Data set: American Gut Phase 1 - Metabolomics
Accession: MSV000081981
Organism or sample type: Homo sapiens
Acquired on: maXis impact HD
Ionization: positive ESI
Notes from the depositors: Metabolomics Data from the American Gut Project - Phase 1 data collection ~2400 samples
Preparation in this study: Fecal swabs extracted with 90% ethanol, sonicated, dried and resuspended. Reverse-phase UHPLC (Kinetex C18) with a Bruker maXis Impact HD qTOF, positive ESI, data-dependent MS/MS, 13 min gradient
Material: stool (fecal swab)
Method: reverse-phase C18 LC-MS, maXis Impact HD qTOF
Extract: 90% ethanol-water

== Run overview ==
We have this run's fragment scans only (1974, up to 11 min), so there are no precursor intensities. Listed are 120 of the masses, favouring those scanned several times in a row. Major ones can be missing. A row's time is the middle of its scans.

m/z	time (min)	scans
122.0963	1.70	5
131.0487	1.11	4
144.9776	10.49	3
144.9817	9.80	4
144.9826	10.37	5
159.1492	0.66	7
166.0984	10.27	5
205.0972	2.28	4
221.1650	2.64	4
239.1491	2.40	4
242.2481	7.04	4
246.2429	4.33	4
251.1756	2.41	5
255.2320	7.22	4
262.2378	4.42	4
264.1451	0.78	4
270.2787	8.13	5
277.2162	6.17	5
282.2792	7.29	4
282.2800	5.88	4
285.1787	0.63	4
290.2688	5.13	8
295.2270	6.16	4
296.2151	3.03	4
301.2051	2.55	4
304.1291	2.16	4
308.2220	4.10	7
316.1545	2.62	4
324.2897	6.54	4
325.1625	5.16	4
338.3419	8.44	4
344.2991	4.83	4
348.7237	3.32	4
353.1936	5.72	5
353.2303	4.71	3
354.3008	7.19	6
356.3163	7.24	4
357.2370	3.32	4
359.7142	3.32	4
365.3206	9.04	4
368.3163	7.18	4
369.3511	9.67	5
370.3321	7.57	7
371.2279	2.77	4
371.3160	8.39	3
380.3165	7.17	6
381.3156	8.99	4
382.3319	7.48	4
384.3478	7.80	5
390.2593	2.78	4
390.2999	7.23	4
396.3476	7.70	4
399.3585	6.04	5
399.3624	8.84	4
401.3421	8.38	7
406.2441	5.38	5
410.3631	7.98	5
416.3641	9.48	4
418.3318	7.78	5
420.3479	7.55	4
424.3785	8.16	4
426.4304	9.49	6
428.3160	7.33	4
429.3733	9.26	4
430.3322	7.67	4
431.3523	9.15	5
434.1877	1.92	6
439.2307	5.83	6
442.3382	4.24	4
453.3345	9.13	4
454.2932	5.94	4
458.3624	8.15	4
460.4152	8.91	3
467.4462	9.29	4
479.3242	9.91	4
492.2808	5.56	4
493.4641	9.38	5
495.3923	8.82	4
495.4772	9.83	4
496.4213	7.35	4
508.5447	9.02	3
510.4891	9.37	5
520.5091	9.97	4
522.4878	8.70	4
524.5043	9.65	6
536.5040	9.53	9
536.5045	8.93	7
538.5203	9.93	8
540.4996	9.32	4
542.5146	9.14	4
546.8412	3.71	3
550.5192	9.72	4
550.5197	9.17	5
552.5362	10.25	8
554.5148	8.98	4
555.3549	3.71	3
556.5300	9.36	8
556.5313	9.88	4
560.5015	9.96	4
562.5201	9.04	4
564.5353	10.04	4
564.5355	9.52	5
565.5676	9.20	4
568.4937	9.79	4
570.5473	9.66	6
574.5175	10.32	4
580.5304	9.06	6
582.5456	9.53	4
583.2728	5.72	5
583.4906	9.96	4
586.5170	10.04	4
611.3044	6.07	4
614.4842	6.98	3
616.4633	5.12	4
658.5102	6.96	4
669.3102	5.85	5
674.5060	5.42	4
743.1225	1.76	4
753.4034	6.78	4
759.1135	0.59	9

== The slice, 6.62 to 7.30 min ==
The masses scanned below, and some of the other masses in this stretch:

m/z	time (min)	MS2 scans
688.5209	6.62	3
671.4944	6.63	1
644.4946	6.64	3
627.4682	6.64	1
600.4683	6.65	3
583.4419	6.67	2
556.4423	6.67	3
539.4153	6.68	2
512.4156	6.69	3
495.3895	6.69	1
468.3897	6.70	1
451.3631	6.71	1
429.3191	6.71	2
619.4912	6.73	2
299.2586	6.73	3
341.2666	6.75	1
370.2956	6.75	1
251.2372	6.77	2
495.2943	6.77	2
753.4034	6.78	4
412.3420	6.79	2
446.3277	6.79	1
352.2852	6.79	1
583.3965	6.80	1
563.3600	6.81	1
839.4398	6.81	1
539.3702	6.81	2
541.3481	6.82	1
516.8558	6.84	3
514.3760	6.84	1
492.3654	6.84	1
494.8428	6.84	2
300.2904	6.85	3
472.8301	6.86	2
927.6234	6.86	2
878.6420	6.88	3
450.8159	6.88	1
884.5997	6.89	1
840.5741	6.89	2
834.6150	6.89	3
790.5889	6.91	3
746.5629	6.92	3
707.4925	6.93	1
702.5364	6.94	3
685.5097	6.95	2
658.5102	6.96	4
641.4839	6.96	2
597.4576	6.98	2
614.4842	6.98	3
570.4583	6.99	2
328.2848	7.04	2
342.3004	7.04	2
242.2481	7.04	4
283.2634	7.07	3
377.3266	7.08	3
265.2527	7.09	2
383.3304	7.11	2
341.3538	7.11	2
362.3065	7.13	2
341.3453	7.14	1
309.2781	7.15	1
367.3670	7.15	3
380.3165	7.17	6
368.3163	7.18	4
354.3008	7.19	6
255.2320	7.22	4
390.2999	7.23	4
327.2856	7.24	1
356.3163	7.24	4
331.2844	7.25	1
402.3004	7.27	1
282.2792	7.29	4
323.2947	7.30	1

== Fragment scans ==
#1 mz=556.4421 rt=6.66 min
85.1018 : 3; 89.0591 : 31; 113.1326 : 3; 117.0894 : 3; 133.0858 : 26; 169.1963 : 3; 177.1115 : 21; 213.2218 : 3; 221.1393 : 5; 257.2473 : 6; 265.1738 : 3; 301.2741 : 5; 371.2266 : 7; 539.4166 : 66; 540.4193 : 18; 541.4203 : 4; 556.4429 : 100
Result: [M+NH4]+ of C28H58O9; a weak lead is Octaethylene glycol monododecyl ether, CCCCCCCCCCCCOCCOCCOCCOCCOCCOCCOCCOCCO or something close to it. Class: Organooxygen compounds.
Fragment ions: m/z 85.1018 C6H13+; m/z 89.0591 C4H9O2+; m/z 113.1326 C8H17+; m/z 133.0858 C6H13O3+; m/z 177.1115 C8H17O4+; m/z 213.2218 C14H29O+; m/z 257.2473 C16H33O2+; m/z 301.2741 C18H37O3+; m/z 371.2266 C16H35O9+; m/z 539.4166 C28H59O9+; m/z 556.4429 C28H62NO9+ precursor

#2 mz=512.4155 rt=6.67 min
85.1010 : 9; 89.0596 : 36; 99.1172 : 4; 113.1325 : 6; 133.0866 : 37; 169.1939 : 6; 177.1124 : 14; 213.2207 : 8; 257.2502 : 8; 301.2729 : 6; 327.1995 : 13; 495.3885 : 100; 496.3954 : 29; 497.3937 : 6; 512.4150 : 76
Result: [M+NH4]+ of C26H54O8; a weak lead is Dodecylheptaglycol, CCCCCCCCCCCCOCCOCCOCCOCCOCCOCCOCCO or something close to it. Class: Organooxygen compounds.
Fragment ions: m/z 85.1010 C6H13+; m/z 89.0596 C4H9O2+; m/z 99.1172 C7H15+; m/z 113.1325 C8H17+; m/z 133.0866 C6H13O3+; m/z 169.1939 C12H25+; m/z 177.1124 C8H17O4+; m/z 213.2207 C14H29O+; m/z 327.1995 C14H31O8+; m/z 495.3885 C26H55O8+; m/z 512.4150 C26H58NO8+ precursor

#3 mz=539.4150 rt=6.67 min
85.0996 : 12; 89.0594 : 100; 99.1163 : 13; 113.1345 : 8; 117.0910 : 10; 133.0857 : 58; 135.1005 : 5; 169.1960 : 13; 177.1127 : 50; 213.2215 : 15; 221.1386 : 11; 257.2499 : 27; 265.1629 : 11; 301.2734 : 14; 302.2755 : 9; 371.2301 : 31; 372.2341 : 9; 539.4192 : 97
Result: Elutes with scan 1, and together they fit one molecule, C28H58O9, as [M+NH4]+ there and [M+H]+ here. Going by this scan only: Small ions: 133.0857 C6H13O3+, 117.0910 C6H13O2+, 99.1163 C7H15+, 89.0594 C4H9O2+. Possible markers: 133.0857 (polyethylene glycol unit), 89.0594 (polyethylene glycol unit). Formula: undetermined. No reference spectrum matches.

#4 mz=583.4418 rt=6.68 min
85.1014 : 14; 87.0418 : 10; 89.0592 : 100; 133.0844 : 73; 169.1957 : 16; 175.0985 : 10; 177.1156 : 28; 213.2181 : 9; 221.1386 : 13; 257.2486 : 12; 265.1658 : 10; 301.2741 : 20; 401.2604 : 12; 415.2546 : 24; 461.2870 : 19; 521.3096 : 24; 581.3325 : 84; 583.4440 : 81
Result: Ion formula probably C30H63O10+. Another ion of the same compound would help confirm this.

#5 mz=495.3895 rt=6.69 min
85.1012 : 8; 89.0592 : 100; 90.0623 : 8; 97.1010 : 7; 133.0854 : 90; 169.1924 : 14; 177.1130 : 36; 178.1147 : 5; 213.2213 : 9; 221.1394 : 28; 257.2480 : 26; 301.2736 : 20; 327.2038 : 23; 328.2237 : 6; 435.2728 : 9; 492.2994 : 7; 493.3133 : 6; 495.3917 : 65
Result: Appears at about the same time as scan 2, and the two masses fit one molecule, C26H54O8, as [M+NH4]+ there and [M+H]+ here. Going by this scan only: Small ions: 97.1010 C7H13+, 89.0592 C4H9O2+, 85.1012 C6H13+. Possible markers: 89.0592 (polyethylene glycol unit). Formula: undetermined. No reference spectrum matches.

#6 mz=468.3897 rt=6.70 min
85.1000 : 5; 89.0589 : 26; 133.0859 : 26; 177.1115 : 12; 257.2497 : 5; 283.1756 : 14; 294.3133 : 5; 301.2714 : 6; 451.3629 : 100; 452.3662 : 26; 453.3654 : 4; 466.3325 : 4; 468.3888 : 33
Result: [M+NH4]+ of C24H50O7; a weak lead is Hexaethylene glycol monododecyl ether, CCCCCCCCCCCCOCCOCCOCCOCCOCCOCCO or something close to it. Class: Organooxygen compounds.
Fragment ions: m/z 283.1756 C12H27O7+; m/z 451.3629 C24H51O7+; m/z 468.3888 C24H54NO7+ precursor

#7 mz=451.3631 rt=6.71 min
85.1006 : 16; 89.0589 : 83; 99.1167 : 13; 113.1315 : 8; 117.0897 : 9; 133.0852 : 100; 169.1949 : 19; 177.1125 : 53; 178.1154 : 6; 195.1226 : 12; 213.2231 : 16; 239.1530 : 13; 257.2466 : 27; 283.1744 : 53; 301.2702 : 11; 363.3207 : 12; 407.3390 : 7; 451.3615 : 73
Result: Elutes with scan 6, and together they fit one molecule, C24H50O7, as [M+NH4]+ there and [M+H]+ here. The ion is then C24H51O7+.
Possible structures for C24H50O7 [M+H]+ (probability): Hexaethylene glycol monododecyl ether, CCCCCCCCCCCCOCCOCCOCCOCCOCCOCCO (46%); none of these (54%)
Fragment ions: m/z 85.1006 C6H13+; m/z 99.1167 C7H15+; m/z 113.1315 C8H17+; m/z 169.1949 C12H25+; m/z 195.1226 C8H19O5+; m/z 257.2466 C16H33O2+; m/z 283.1744 C12H27O7+; m/z 451.3615 C24H51O7+ precursor

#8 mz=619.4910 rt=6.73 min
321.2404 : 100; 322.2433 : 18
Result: Ion formula probably C36H68NaO6+.
Fragment ions: m/z 321.2404 C18H34NaO3+

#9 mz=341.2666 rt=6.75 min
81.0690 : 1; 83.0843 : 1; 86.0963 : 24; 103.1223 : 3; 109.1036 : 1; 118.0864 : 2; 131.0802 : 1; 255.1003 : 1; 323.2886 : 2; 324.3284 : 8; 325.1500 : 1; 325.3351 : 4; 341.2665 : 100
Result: Small ions: 118.0864 C5H12NO2+, 103.1223 C5H15N2+, 86.0963 C5H12N+. Possible markers: 86.0963 (leucine or isoleucine immonium). Formula: undetermined. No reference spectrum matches.

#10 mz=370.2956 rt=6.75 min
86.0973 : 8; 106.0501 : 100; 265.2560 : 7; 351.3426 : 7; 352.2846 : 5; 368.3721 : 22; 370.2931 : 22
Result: The ion is C21H40NO4+.
Fragment ions: m/z 106.0501 C3H8NO3+; m/z 352.2846 C21H38NO3+; m/z 370.2931 C21H40NO4+ precursor

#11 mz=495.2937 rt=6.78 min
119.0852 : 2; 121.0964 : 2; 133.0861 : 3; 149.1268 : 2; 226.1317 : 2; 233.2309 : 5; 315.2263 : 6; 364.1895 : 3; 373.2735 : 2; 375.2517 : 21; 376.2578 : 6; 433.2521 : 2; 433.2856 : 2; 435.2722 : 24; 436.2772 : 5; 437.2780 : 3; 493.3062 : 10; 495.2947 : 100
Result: Ion formula probably C25H44NaO8+. A better scan would help confirm this.
Fragment ions: m/z 119.0852 C9H11+; m/z 133.0861 C6H13O3+; m/z 373.2735 C24H37O3+; m/z 375.2517 C23H35O4+; m/z 435.2722 C23H40NaO6+; m/z 495.2947 C25H44NaO8+ precursor

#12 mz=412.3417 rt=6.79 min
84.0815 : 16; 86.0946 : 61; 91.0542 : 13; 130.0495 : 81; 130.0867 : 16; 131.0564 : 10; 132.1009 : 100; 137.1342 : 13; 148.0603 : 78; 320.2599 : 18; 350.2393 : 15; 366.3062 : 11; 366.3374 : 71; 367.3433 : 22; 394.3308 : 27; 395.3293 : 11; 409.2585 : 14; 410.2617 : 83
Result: The ion is C24H46NO4+. A better scan would help confirm this.
Fragment ions: m/z 84.0815 C5H10N+; m/z 91.0542 C7H7+; m/z 130.0495 C5H8NO3+; m/z 130.0867 C6H12NO2+; m/z 132.1009 C6H14NO2+; m/z 148.0603 C5H10NO4+; m/z 366.3374 C23H44NO2+; m/z 394.3308 C24H44NO3+

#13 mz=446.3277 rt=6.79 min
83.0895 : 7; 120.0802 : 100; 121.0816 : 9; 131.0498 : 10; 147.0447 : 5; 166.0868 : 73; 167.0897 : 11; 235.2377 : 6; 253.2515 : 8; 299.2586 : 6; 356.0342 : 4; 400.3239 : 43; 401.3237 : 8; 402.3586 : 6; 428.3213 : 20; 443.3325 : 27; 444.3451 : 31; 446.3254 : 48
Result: Ion formula probably C27H44NO4+. A better scan would help confirm this.
Fragment ions: m/z 120.0802 C8H10N+; m/z 131.0498 C9H7O+; m/z 147.0447 C9H7O2+; m/z 166.0868 C9H12NO2+; m/z 253.2515 C17H33O+; m/z 299.2586 C18H35O3+; m/z 446.3254 C27H44NO4+ precursor

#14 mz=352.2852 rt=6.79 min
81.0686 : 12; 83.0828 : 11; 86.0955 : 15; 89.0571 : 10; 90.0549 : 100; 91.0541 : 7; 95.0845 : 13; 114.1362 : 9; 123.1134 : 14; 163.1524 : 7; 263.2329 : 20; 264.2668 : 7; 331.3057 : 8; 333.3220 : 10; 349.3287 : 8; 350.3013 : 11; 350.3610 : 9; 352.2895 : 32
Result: Probably FA 18:2 amide of alanine, C21H37NO3, as [M+H]+.
Fragment ions: m/z 86.0955 C5H12N+; m/z 90.0549 C3H8NO2+; m/z 91.0541 C7H7+; m/z 95.0845 C7H11+

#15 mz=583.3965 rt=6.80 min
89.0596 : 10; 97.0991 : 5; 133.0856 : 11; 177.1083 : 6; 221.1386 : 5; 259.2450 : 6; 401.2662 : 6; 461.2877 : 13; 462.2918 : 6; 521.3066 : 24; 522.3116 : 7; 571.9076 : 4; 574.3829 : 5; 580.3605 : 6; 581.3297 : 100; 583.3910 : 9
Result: Small ions: 133.0856 C6H13O3+, 89.0596 C4H9O2+. Formula: undetermined. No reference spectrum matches.

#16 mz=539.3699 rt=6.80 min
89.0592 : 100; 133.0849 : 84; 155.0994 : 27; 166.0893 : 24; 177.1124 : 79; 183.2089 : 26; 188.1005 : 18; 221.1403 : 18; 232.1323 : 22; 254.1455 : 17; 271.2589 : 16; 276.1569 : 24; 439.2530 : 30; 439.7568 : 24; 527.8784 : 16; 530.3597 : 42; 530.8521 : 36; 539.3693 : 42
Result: Small ions: 89.0592 C4H9O2+. Possible markers: 89.0592 (polyethylene glycol unit). Formula: undetermined. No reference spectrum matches.

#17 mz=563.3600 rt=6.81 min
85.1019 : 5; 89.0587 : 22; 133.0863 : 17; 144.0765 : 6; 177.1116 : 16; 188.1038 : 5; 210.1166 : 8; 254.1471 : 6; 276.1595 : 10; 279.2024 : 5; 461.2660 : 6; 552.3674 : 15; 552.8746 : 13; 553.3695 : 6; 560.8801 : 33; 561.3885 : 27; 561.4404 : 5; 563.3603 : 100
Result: Small ions: 144.0765 C5H10N3O2+, 133.0863 C6H13O3+. Possible markers: 133.0863 (polyethylene glycol unit). Formula: undetermined. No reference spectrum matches.

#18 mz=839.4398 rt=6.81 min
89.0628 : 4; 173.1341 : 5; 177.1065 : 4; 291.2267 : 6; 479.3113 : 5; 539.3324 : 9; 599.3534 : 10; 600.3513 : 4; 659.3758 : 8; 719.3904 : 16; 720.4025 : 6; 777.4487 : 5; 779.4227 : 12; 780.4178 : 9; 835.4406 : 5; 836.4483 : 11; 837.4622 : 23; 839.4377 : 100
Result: Ion formula probably C41H68NaO16+. A better scan would help confirm this.

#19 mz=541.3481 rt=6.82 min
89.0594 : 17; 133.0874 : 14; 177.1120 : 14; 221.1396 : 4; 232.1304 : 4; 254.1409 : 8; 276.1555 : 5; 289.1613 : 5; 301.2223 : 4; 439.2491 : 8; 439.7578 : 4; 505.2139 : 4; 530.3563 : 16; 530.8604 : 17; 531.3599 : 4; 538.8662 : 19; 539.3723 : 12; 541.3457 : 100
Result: Small ions: 89.0594 C4H9O2+. Possible markers: 89.0594 (polyethylene glycol unit). Formula: undetermined. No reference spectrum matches.

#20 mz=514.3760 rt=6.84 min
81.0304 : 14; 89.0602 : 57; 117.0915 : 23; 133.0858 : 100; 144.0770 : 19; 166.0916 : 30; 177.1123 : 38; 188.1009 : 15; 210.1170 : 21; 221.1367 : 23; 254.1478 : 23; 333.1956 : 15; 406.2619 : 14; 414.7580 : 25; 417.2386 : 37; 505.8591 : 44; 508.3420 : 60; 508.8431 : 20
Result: Ion formula probably C28H52NO7+. A better scan would help confirm this.

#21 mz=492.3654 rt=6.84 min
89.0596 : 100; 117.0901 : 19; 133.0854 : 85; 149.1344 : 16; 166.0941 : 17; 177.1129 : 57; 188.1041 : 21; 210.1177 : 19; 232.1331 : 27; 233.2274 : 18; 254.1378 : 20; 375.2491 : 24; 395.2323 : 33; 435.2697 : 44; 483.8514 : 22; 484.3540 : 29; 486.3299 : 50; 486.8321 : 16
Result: Small ions: 89.0596 C4H9O2+. Possible markers: 89.0596 (polyethylene glycol unit). Formula: undetermined. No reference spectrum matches.

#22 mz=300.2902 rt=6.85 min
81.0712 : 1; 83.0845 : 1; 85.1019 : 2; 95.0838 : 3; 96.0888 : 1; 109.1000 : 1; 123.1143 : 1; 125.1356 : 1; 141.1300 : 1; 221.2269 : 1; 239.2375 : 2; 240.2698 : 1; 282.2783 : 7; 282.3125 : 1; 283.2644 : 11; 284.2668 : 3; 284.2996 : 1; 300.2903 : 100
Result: The ion is C18H38NO2+. A better scan would help confirm this.

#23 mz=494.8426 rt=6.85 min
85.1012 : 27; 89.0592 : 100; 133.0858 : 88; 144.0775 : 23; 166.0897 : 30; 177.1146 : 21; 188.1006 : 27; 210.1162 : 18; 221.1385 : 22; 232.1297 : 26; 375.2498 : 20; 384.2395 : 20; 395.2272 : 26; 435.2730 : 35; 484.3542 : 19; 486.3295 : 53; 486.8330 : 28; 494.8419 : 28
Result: Small ions: 133.0858 C6H13O3+, 89.0592 C4H9O2+, 85.1012 C6H13+. Possible markers: 133.0858 (polyethylene glycol unit), 89.0592 (polyethylene glycol unit). Formula: undetermined. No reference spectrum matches.

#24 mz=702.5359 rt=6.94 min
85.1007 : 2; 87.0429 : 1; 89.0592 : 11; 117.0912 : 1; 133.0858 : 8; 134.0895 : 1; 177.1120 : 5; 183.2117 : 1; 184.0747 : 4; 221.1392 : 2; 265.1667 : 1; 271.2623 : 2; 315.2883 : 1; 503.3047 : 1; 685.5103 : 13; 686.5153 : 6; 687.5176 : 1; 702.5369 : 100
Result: The ion is C35H76NO12+.
Fragment ions: m/z 85.1007 C6H13+; m/z 89.0592 C4H9O2+; m/z 117.0912 C6H13O2+; m/z 133.0858 C6H13O3+; m/z 177.1120 C8H17O4+; m/z 184.0747 C12H10NO+; m/z 271.2623 C17H35O2+; m/z 315.2883 C19H39O3+; m/z 503.3047 C22H47O12+; m/z 685.5103 C35H73O12+; m/z 702.5369 C35H76NO12+ precursor

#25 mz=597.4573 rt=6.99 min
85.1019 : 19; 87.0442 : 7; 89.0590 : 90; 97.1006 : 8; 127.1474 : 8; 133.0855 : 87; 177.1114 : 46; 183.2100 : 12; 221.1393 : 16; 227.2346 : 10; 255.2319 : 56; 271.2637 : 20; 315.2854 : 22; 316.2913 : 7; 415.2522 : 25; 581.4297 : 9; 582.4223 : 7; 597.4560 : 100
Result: Ion C31H65O10+, likely [M+H]+ of C31H64O10; structure open. Class: Organooxygen compounds.
Possible structures for C31H64O10 [M+H]+ (probability): CCCCCCCCCCCCCOCCOCCOCCOCCOCCOCCOCCOCCOCCO (32%); CC(C)CCCCCCCCCCOCCOCCOCCOCCOCCOCCOCCOCCOCCO (5%); CCCCCCCCCCC(C)COCCOCCOCCOCCOCCOCCOCCOCCOCCO (4%); none of these (59%)
Fragment ions: m/z 85.1019 C6H13+; m/z 87.0442 C4H7O2+; m/z 89.0590 C4H9O2+; m/z 97.1006 C7H13+; m/z 127.1474 C9H19+; m/z 133.0855 C6H13O3+; m/z 177.1114 C8H17O4+; m/z 183.2100 C13H27+; m/z 255.2319 C16H31O2+; m/z 271.2637 C17H35O2+; m/z 415.2522 C18H39O10+; m/z 597.4560 C31H65O10+ precursor

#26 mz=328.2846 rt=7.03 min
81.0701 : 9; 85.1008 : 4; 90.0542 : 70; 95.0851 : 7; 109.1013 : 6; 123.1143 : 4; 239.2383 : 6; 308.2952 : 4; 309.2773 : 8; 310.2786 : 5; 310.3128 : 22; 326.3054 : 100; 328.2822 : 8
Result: The ion is C19H38NO3+. Some main peaks are unassigned, so the spectrum may be mixed.

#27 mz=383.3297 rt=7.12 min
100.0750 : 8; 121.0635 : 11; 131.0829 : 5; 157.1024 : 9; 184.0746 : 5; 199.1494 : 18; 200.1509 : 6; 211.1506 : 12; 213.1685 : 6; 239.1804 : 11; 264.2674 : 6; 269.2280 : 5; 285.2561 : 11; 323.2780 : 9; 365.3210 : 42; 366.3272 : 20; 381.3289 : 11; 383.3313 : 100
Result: Ion formula probably C27H43O+. A better scan would help confirm this.

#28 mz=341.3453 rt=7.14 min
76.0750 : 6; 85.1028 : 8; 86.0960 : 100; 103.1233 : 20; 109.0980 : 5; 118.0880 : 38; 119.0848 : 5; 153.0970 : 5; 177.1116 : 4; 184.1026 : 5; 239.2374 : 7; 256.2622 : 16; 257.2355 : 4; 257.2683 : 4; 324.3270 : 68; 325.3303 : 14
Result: Small ions: 119.0848 C9H11+, 103.1233 C5H15N2+, 86.0960 C5H12N+, 76.0750 C3H10NO+. Possible markers: 86.0960 (leucine or isoleucine immonium). Formula: undetermined. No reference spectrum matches.

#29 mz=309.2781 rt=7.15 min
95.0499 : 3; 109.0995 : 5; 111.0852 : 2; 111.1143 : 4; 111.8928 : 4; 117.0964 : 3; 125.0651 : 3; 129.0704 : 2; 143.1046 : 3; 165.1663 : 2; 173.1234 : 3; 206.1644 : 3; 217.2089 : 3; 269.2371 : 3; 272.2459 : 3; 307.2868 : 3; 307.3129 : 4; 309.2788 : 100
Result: Ion formula probably C20H37O2+. A better scan would help confirm this.

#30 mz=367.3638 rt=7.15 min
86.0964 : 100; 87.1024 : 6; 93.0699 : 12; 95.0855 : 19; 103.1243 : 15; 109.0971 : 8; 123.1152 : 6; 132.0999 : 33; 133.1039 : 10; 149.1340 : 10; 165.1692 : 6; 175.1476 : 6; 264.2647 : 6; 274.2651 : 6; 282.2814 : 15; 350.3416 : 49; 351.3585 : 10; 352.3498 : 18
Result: Small ions: 95.0855 C7H11+, 93.0699 C7H9+, 86.0964 C5H12N+. Possible markers: 86.0964 (leucine or isoleucine immonium). Formula: undetermined. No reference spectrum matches.

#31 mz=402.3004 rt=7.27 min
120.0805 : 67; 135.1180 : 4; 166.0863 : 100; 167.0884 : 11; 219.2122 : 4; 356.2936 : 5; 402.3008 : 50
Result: FA 16:1 amide of phenylalanine, C25H39NO3, [M+H]+ (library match).
Fragment ions: m/z 120.0805 C8H10N+; m/z 166.0863 C9H12NO2+; m/z 356.2936 C24H38NO+; m/z 402.3008 C25H40NO3+ precursor

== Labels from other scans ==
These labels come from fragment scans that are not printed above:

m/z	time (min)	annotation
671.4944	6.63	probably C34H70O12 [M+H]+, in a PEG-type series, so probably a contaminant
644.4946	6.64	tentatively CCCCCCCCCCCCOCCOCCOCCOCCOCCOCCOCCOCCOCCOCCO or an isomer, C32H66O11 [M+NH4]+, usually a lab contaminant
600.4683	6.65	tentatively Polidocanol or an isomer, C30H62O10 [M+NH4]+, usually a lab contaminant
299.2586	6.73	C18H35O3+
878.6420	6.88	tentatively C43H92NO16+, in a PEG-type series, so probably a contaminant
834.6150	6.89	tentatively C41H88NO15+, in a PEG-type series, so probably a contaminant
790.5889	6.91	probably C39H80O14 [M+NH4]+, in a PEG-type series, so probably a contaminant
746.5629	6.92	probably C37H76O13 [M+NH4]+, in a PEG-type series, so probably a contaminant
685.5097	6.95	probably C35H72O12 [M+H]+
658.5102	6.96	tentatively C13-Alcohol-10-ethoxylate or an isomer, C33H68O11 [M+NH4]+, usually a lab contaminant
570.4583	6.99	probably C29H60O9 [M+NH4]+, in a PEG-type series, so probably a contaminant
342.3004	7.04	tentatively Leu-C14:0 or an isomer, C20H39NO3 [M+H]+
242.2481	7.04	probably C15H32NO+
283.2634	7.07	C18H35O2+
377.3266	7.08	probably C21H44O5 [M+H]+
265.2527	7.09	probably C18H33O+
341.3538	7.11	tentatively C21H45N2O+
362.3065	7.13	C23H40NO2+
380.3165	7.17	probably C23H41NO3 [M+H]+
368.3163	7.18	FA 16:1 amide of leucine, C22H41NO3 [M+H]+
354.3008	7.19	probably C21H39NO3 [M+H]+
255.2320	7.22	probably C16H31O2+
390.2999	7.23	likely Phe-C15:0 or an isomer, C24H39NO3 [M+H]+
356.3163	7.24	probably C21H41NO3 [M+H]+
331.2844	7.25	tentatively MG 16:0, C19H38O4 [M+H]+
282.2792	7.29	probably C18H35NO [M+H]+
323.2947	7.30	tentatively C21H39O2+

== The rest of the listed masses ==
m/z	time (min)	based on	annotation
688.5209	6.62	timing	probably [M+NH4]+ of the molecule that gives 671.4944 (C34H70O12), in a PEG-type series, so probably a contaminant
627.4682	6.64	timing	probably [M+H]+ of the molecule that gives 644.4946 (tentatively CCCCCCCCCCCCOCCOCCOCCOCCOCCOCCOCCOCCOCCOCCO or an isomer), usually a lab contaminant
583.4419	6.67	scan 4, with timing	probably [M+H]+ of the molecule that gives 600.4683 (tentatively Polidocanol or an isomer), usually a lab contaminant
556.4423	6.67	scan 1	tentatively Octaethylene glycol monododecyl ether or an isomer, C28H58O9 [M+NH4]+, usually a lab contaminant
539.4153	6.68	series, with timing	probably [M+H]+ of the molecule that gives 556.4423 (tentatively Octaethylene glycol monododecyl ether or an isomer), usually a lab contaminant
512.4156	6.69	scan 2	tentatively Dodecylheptaglycol or an isomer, C26H54O8 [M+NH4]+, usually a lab contaminant
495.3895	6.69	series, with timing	probably [M+H]+ of the molecule that gives 512.4156 (tentatively Dodecylheptaglycol or an isomer), usually a lab contaminant
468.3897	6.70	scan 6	tentatively Hexaethylene glycol monododecyl ether or an isomer, C24H50O7 [M+NH4]+, usually a lab contaminant
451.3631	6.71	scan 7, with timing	probably [M+H]+ of the molecule that gives 468.3897 (tentatively Hexaethylene glycol monododecyl ether or an isomer), usually a lab contaminant
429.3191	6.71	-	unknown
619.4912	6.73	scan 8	tentatively C36H68NaO6+
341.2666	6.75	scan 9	unknown
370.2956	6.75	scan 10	C21H40NO4+
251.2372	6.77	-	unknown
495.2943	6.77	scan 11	tentatively C25H44NaO8+
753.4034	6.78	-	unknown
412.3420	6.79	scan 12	probably C24H46NO4+
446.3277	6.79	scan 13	tentatively C27H44NO4+
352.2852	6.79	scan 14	likely FA 18:2 amide of alanine, C21H37NO3 [M+H]+
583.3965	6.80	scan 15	unknown
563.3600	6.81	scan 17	unknown
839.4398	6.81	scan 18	tentatively C41H68NaO16+
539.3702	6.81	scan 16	unknown
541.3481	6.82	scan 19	unknown
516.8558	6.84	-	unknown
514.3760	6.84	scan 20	tentatively C28H52NO7+
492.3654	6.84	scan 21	unknown
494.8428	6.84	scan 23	unknown
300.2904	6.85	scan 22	probably C18H38NO2+
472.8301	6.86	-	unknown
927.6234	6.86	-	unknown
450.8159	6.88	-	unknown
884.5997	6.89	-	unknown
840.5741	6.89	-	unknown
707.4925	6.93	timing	probably [M+Na]+ of the molecule that gives 685.5097 (C35H72O12)
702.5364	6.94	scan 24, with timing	probably [M+NH4]+ of the molecule that gives 685.5097 (C35H72O12)
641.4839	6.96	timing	probably [M+H]+ of the molecule that gives 658.5102 (tentatively C13-Alcohol-10-ethoxylate or an isomer), usually a lab contaminant
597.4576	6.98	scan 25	probably C31H64O10 [M+H]+
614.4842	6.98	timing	probably [M+NH4]+ of the molecule that gives 597.4576 (C31H64O10)
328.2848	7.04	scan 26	probably C19H38NO3+ (the spectrum may be mixed)
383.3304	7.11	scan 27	tentatively C27H43O+
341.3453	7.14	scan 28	unknown
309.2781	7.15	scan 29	tentatively C20H37O2+
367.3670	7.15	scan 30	unknown
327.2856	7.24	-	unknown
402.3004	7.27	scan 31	putatively FA 16:1 amide of phenylalanine, C25H39NO3 [M+H]+

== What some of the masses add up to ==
- At 6.63 min, 2 masses probably come from one molecule, C34H70O12, in a PEG-type series, so probably a contaminant: 671.4944 [M+H]+ and 688.5209 [M+NH4]+.
- At 6.64 min, 2 masses probably come from one molecule, tentatively CCCCCCCCCCCCOCCOCCOCCOCCOCCOCCOCCOCCOCCOCCO or an isomer (C32H66O11), usually a lab contaminant: 644.4946 [M+NH4]+ and 627.4682 [M+H]+.
- At 6.65 min, 2 masses probably come from one molecule, tentatively Polidocanol or an isomer (C30H62O10), usually a lab contaminant: 600.4683 [M+NH4]+ and 583.4419 [M+H]+.
- At 6.67 min, 2 masses probably come from one molecule, tentatively Octaethylene glycol monododecyl ether or an isomer (C28H58O9), usually a lab contaminant: 556.4423 [M+NH4]+ and 539.4153 [M+H]+.
- At 6.69 min, 2 masses probably come from one molecule, tentatively Dodecylheptaglycol or an isomer (C26H54O8), usually a lab contaminant: 512.4156 [M+NH4]+ and 495.3895 [M+H]+.
- At 6.70 min, 2 masses probably come from one molecule, tentatively Hexaethylene glycol monododecyl ether or an isomer (C24H50O7), usually a lab contaminant: 468.3897 [M+NH4]+ and 451.3631 [M+H]+.
- At 6.95 min, 3 masses probably come from one molecule, C35H72O12: 685.5097 [M+H]+, 707.4925 [M+Na]+ and 702.5364 [M+NH4]+.
- At 6.96 min, 2 masses probably come from one molecule, tentatively C13-Alcohol-10-ethoxylate or an isomer (C33H68O11), usually a lab contaminant: 658.5102 [M+NH4]+ and 641.4839 [M+H]+.
- At 6.98 min, 2 masses probably come from one molecule, C31H64O10: 597.4576 [M+H]+ and 614.4842 [M+NH4]+.